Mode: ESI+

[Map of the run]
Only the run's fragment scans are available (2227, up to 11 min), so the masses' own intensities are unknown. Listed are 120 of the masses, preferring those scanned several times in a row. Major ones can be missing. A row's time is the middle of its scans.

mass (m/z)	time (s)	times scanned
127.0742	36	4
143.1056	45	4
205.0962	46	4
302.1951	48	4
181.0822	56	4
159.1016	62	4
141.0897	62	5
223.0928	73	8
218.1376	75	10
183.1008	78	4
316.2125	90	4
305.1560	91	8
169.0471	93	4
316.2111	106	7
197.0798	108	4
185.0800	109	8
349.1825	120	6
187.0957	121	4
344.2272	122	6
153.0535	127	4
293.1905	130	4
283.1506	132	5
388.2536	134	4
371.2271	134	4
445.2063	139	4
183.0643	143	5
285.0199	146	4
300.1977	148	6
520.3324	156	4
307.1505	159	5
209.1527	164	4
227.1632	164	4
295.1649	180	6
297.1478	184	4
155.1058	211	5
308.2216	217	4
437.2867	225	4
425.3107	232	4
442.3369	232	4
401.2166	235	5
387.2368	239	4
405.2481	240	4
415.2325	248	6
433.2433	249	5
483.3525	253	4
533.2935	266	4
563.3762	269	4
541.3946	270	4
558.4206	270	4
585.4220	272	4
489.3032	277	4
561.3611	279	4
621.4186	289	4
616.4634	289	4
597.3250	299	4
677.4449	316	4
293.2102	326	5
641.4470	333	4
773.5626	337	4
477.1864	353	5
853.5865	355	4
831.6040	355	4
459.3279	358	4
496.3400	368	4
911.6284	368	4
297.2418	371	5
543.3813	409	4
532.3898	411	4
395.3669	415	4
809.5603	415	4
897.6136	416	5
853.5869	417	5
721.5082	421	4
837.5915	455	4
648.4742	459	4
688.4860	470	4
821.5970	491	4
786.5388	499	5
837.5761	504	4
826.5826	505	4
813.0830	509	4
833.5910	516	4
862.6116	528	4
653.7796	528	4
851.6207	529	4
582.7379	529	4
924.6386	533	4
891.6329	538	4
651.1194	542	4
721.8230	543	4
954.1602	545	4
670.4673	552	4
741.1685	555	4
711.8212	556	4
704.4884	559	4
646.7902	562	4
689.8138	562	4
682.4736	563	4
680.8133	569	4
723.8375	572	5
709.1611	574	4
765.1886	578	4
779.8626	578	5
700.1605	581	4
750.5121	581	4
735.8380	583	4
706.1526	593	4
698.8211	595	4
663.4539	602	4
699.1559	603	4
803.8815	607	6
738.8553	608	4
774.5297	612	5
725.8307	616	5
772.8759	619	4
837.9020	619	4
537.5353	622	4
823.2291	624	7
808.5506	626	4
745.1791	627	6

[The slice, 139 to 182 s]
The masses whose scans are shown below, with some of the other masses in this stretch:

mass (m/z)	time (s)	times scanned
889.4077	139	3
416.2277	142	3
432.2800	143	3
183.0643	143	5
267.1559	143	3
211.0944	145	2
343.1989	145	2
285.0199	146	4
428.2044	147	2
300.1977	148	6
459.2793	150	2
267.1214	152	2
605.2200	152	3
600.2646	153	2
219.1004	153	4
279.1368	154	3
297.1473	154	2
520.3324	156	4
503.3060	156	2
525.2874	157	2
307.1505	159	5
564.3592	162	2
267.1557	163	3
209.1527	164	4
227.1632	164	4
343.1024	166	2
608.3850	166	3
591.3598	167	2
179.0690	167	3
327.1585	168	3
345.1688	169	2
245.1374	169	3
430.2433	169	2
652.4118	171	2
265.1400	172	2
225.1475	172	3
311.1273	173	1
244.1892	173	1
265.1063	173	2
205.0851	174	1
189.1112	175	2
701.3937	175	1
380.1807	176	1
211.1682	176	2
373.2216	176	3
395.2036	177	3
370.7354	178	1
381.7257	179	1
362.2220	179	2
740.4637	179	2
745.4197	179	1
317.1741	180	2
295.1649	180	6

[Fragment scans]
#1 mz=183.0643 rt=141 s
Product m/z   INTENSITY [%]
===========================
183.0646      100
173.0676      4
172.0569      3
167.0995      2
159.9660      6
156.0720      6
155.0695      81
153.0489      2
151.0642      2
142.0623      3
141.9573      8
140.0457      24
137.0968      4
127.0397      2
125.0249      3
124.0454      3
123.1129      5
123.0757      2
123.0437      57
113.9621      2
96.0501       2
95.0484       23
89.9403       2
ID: [M+H]+ of C9H10O4, probably Syringaldehyde, COc1cc(C=O)cc(OC)c1O. Class: Phenols. A better scan would help confirm this.
Ranked candidates for C9H10O4 [M+H]+: Syringaldehyde, COc1cc(C=O)cc(OC)c1O, p=74%; not listed, p=26%
Assigned peaks: 95.0484 C6H7O+ (C3H4O3 lost); 123.0437 C7H7O2+ (C2H4O2 lost); 140.0457 C7H8O3+•; 155.0695 C8H11O3+ (CO lost); 183.0646 C9H11O4+ precursor

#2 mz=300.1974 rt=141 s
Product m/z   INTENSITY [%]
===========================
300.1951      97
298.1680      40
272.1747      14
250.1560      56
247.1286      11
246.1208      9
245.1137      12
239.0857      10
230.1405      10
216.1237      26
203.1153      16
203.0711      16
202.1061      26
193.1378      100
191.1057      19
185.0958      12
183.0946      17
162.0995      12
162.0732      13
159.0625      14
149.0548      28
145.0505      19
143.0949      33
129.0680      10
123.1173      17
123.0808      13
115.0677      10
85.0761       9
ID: Fragments with one fitting formula: 123.1173 C9H15+, 123.0808 C8H11O+, 85.0761 C4H9N2+.

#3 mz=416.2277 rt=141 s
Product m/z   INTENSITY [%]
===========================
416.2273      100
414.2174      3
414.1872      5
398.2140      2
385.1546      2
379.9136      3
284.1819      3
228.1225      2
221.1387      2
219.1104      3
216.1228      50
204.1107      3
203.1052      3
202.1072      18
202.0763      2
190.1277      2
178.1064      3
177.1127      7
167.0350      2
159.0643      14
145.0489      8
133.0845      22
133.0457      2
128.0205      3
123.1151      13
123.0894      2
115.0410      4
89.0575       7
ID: Likely formula C20H33NO8 ([M+H]+, ion C20H34NO8+). A better scan would help confirm this.
Ranked candidates for C20H33NO8 [M+H]+: COC(=O)CCC(=O)OCCN1C(C)(C)CC(OC(=O)CCC(=O)O)CC1(C)C (in silico), p=16%; not listed, p=84%
Assigned peaks: 145.0489 C6H9O4+; 159.0643 C7H11O4+; 177.1127 C8H17O4+; 178.1064 C7H16NO4+; 202.1072 C9H16NO4+; 216.1228 C10H18NO4+; 221.1387 C10H21O5+; 228.1225 C11H18NO4+; 416.2273 C20H34NO8+ precursor

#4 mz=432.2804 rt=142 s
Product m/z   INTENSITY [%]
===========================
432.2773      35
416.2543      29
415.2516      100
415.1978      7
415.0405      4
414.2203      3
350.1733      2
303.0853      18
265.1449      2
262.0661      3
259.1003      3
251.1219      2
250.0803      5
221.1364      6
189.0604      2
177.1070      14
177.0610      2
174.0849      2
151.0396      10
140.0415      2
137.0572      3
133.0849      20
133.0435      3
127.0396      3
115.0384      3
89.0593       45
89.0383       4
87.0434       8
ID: [M+NH4]+ of C18H38O10; best candidate, uncertain: Nonaethylene glycol, OCCOCCOCCOCCOCCOCCOCCOCCOCCO. This ion alone may not settle the call.
Assigned peaks: 87.0434 C4H7O2+; 89.0593 C4H9O2+; 133.0849 C6H13O3+; 151.0396 C8H7O3+; 415.2516 C18H39O10+ (NH3 lost); 432.2773 C18H42NO10+ precursor

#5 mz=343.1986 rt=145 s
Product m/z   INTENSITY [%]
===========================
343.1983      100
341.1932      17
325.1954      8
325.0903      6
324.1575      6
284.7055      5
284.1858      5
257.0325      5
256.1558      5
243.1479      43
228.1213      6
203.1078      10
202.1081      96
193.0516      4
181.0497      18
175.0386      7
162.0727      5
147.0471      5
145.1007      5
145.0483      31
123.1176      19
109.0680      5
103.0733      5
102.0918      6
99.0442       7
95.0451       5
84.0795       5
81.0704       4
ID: Fragments with one fitting formula: 145.1007 C11H13+, 102.0918 C5H12NO+, 99.0442 C5H7O2+.

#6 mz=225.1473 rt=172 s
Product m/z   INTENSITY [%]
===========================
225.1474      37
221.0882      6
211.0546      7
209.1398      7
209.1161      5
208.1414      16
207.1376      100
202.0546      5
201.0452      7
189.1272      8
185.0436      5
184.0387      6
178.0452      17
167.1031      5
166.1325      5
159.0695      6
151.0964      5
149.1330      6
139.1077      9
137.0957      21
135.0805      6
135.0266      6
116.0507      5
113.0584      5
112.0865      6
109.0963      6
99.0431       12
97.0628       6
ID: Likely formula C13H20O3 ([M+H]+, ion C13H21O3+). A better scan would help confirm this.
Assigned peaks: 99.0431 C5H7O2+; 135.0805 C9H11O+ (C4H10O2 lost); 137.0957 C9H13O+ (C4H8O2 lost); 149.1330 C11H17+ (C2H4O3 lost); 189.1272 C13H17O+ (2 H2O lost); 207.1376 C13H19O2+ (H2O lost); 209.1161 C12H17O3+ (CH4 lost); 225.1474 C13H21O3+ precursor

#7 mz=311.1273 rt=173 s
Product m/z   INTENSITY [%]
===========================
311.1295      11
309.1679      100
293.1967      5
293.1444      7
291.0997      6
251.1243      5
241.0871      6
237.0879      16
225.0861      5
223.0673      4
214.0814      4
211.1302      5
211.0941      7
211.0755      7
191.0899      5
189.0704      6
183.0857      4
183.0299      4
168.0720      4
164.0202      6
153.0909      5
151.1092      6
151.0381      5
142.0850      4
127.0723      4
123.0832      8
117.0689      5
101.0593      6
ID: Composition C19H19O4+; not identified further. A better scan would help confirm this. Much of the strong signal is not assigned to this ion.

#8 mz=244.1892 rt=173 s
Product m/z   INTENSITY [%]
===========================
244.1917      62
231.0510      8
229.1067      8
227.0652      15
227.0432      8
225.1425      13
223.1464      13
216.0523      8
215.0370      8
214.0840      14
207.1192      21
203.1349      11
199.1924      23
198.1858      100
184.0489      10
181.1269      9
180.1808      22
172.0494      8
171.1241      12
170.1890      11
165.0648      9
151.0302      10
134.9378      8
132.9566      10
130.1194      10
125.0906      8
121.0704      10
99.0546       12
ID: Neutral losses: C2H2O3 to 170.1890.

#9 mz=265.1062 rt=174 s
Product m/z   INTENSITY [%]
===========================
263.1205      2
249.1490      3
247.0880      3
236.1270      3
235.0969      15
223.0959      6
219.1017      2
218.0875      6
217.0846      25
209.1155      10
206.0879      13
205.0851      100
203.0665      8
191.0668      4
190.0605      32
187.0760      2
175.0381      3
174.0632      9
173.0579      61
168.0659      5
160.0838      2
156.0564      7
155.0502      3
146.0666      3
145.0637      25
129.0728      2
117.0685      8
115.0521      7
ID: Composition C14H17O5+; not identified further. A better scan would help confirm this.
Assigned peaks: 145.0637 C10H9O+; 205.0851 C12H13O3+ (C2H4O2 lost); 217.0846 C13H13O3+ (CH4O2 lost); 223.0959 C12H15O4+ (C2H2O lost); 235.0969 C13H15O4+ (CH2O lost)

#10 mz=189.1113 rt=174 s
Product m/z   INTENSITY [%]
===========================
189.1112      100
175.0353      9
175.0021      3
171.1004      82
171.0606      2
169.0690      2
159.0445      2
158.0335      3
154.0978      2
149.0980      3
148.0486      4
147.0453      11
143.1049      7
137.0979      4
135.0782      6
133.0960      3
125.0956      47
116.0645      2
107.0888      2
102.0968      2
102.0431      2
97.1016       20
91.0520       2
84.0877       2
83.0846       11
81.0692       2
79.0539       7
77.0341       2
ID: Likely formula C9H16O4 ([M+H]+, ion C9H17O4+). Class: Fatty Acyls. A better scan would help confirm this.
Ranked candidates for C9H16O4 [M+H]+: Azelaic acid, O=C(O)CCCCCCCC(=O)O, p=44%; not listed, p=56%
Assigned peaks: 79.0539 C6H7+; 83.0846 C6H11+; 97.1016 C7H13+ (C2H4O4 lost); 125.0956 C8H13O+ (CH2O2 + H2O lost); 171.1004 C9H15O3+ (H2O lost); 189.1112 C9H17O4+ precursor

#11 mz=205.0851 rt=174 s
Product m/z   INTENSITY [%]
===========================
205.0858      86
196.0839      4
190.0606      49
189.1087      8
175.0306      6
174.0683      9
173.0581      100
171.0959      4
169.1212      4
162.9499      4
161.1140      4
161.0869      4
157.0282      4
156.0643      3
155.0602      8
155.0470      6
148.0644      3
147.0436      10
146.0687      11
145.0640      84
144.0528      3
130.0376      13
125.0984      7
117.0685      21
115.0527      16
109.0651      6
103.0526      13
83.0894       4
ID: Composition C12H13O3+; not identified further. A better scan would help confirm this.

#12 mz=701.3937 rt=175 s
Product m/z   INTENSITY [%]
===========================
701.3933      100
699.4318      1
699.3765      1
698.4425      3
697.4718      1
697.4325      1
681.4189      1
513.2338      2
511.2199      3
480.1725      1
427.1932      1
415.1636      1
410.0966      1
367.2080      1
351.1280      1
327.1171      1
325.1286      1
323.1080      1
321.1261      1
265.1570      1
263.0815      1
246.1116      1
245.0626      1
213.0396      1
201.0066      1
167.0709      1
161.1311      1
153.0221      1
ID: Best ion formula, uncertain: C30H62NaO16+. This ion alone may not settle the call.

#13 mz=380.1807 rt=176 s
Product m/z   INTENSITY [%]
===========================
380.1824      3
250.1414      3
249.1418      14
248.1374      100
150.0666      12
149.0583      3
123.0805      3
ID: Composition C18H26N3O6+; not identified further.

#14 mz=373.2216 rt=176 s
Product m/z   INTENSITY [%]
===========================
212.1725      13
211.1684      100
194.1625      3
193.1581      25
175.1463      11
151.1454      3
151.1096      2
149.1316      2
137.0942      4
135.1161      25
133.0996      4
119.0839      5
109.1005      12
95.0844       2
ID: [M+H]+ of C19H32O7; a weak lead is CC1=C(CCC(C)OC2OC(CO)C(O)C(O)C2O)C(C)(C)CC(=O)C1 or something close to it. Class: Fatty Acyls.
Assigned peaks: 109.1005 C8H13+; 135.1161 C10H15+; 193.1581 C13H21O+; 211.1684 C13H23O2+

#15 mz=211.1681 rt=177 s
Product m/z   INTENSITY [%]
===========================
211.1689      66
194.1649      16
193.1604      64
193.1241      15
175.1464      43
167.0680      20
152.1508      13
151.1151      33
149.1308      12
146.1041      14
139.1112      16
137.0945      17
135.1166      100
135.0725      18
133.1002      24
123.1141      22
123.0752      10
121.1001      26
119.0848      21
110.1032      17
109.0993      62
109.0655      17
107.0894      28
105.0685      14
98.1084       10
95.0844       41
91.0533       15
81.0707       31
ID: Composition C13H23O2+; not identified further. A better scan would help confirm this.

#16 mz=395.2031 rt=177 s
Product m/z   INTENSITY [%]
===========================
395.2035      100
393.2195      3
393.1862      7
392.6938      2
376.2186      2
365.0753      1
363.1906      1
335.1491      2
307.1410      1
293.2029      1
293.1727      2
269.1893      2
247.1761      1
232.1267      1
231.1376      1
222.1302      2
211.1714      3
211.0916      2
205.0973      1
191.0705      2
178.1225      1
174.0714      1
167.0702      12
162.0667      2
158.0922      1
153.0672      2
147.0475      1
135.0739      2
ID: Appears at about the same time as scan 14, and together they fit one molecule, C19H32O7, as [M+H]+ there and [M+Na]+ here. So this ion is probably C19H32NaO7+.

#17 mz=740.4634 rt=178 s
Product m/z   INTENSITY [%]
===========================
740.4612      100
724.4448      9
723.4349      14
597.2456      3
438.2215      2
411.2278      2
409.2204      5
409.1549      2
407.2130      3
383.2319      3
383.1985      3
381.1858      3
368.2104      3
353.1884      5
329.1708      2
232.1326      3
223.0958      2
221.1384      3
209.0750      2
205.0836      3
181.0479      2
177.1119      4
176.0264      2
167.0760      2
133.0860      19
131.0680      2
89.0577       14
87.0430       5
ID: [M+NH4]+ of C32H66O17; best candidate, uncertain: HO-PEG16-OH, OCCOCCOCCOCCOCCOCCOCCOCCOCCOCCOCCOCCOCCOCCOCCOCCO.

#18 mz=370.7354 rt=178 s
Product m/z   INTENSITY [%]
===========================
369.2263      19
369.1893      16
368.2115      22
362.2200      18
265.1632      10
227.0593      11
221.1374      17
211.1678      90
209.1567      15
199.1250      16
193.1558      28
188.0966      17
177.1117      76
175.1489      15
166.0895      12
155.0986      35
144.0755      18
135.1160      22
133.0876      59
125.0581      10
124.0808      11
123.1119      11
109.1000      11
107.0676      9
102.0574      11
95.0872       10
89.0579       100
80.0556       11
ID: Fragments with one fitting formula: 135.1160 C10H15+.

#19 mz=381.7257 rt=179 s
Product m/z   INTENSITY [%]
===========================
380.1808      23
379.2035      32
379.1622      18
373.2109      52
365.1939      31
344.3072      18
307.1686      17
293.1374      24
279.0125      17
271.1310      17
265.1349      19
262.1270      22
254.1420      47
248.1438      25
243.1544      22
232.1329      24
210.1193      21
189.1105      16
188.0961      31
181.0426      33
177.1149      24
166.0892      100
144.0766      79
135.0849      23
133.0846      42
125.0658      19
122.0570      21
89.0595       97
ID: Fragments with one fitting formula: 144.0766 C5H10N3O2+, 89.0595 C4H9O2+.

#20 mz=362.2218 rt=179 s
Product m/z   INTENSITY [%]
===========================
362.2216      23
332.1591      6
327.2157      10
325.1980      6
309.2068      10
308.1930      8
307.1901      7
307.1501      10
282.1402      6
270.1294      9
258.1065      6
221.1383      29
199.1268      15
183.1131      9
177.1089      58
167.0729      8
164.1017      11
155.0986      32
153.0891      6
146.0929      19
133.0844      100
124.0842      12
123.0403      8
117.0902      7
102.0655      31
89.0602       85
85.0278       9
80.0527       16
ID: Fragments with one fitting formula: 102.0655 C3H8N3O+, 89.0602 C4H9O2+, 85.0278 C4H5O2+.

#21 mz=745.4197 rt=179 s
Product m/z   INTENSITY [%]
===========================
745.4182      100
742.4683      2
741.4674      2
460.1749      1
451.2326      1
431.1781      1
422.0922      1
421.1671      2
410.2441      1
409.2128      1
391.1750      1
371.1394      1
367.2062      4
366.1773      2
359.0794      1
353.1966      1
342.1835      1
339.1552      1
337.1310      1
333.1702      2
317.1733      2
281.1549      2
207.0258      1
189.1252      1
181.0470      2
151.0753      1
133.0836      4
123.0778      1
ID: Elutes with scan 17, and the two masses fit one molecule, C32H66O17, as [M+NH4]+ there and [M+Na]+ here. So this ion is probably C32H66NaO17+.

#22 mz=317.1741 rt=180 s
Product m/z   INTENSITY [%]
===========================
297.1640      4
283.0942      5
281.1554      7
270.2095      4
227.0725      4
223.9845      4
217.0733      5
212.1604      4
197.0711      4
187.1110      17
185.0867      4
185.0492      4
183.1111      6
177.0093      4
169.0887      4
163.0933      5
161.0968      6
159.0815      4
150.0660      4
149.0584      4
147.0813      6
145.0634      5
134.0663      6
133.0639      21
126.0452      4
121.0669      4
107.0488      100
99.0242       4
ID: Likely formula C19H24O4 ([M+H]+, ion C19H25O4+).
Assigned peaks: 107.0488 C7H7O+; 133.0639 C9H9O+; 187.1110 C13H15O+

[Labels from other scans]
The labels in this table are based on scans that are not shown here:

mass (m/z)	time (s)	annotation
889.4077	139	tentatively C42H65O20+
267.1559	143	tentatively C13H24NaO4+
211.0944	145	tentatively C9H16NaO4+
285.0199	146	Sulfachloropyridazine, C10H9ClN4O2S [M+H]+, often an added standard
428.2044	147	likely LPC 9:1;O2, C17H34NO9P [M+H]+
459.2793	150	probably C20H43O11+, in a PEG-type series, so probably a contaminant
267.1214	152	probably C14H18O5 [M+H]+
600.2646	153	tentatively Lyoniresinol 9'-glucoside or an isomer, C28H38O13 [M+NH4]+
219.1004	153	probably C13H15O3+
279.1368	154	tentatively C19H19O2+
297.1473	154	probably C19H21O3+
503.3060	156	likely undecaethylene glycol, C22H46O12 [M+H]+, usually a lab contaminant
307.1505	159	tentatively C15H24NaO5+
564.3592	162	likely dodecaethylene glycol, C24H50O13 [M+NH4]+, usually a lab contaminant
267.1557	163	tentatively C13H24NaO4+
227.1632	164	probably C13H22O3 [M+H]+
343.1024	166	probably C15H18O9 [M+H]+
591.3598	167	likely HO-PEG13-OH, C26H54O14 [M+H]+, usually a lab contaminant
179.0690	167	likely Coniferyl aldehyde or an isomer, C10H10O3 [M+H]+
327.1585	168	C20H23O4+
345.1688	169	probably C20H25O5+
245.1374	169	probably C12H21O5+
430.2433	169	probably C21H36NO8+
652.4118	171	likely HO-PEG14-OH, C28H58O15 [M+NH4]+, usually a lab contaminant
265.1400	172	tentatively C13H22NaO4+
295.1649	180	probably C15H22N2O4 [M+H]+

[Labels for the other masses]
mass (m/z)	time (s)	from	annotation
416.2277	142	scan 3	probably C20H33NO8 [M+H]+
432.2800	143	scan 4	tentatively Nonaethylene glycol, C18H38O10 [M+NH4]+, usually a lab contaminant
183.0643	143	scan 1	likely Syringaldehyde, C9H10O4 [M+H]+
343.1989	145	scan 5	not assigned
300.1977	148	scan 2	not assigned
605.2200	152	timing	probably [M+Na]+ of the molecule that gives 600.2646 (tentatively Lyoniresinol 9'-glucoside or an isomer)
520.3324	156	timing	probably [M+NH4]+ of the molecule that gives 503.3060 (likely undecaethylene glycol), usually a lab contaminant
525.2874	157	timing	probably [M+Na]+ of the molecule that gives 503.3060 (likely undecaethylene glycol), usually a lab contaminant
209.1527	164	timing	probably [M+H-H2O]+ of the molecule that gives 227.1632 (C13H22O3)
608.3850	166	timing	probably [M+NH4]+ of the molecule that gives 591.3598 (likely HO-PEG13-OH), usually a lab contaminant
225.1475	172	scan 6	probably C13H20O3 [M+H]+
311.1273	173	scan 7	probably C19H19O4+ (the spectrum may be mixed)
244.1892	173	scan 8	not assigned
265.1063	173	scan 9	probably C14H17O5+
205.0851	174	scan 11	probably C12H13O3+
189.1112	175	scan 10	probably C9H16O4 [M+H]+
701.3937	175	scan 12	tentatively C30H62NaO16+
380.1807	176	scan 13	probably C18H26N3O6+
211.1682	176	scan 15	probably C13H23O2+
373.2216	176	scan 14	tentatively CC1=C(CCC(C)OC2OC(CO)C(O)C(O)C2O)C(C)(C)CC(=O)C1 or an isomer, C19H32O7 [M+H]+
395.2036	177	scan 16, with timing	probably [M+Na]+ of the molecule that gives 373.2216 (C19H32O7)
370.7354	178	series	likely an ethoxylated polymer, one of a series with steps of C2H4O
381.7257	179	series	likely an ethoxylated polymer, one of a series with steps of C2H4O
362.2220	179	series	likely an ethoxylated polymer, one of a series with steps of C2H4O
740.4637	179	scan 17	tentatively HO-PEG16-OH, C32H66O17 [M+NH4]+, usually a lab contaminant
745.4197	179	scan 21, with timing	probably [M+Na]+ of the molecule that gives 740.4637 (tentatively HO-PEG16-OH), usually a lab contaminant
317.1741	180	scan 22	probably C19H24O4 [M+H]+

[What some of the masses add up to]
- At 153 s, 2 masses probably come from one molecule, tentatively Lyoniresinol 9'-glucoside or an isomer (C28H38O13): 600.2646 [M+NH4]+ and 605.2200 [M+Na]+.
- At 156 s, 3 masses probably come from one molecule, likely undecaethylene glycol (C22H46O12), usually a lab contaminant: 503.3060 [M+H]+, 525.2874 [M+Na]+ and 520.3324 [M+NH4]+.
- At 164 s, 2 masses probably come from one molecule, C13H22O3: 227.1632 [M+H]+ and 209.1527 [M+H-H2O]+.
- At 167 s, 2 masses probably come from one molecule, likely HO-PEG13-OH (C26H54O14), usually a lab contaminant: 591.3598 [M+H]+ and 608.3850 [M+NH4]+.
- At 176 s, 2 masses probably come from one molecule, tentatively CC1=C(CCC(C)OC2OC(CO)C(O)C(O)C2O)C(C)(C)CC(=O)C1 or an isomer (C19H32O7): 373.2216 [M+H]+ and 395.2036 [M+Na]+.
- At 179 s, 2 masses probably come from one molecule, tentatively HO-PEG16-OH (C32H66O17), usually a lab contaminant: 740.4637 [M+NH4]+ and 745.4197 [M+Na]+.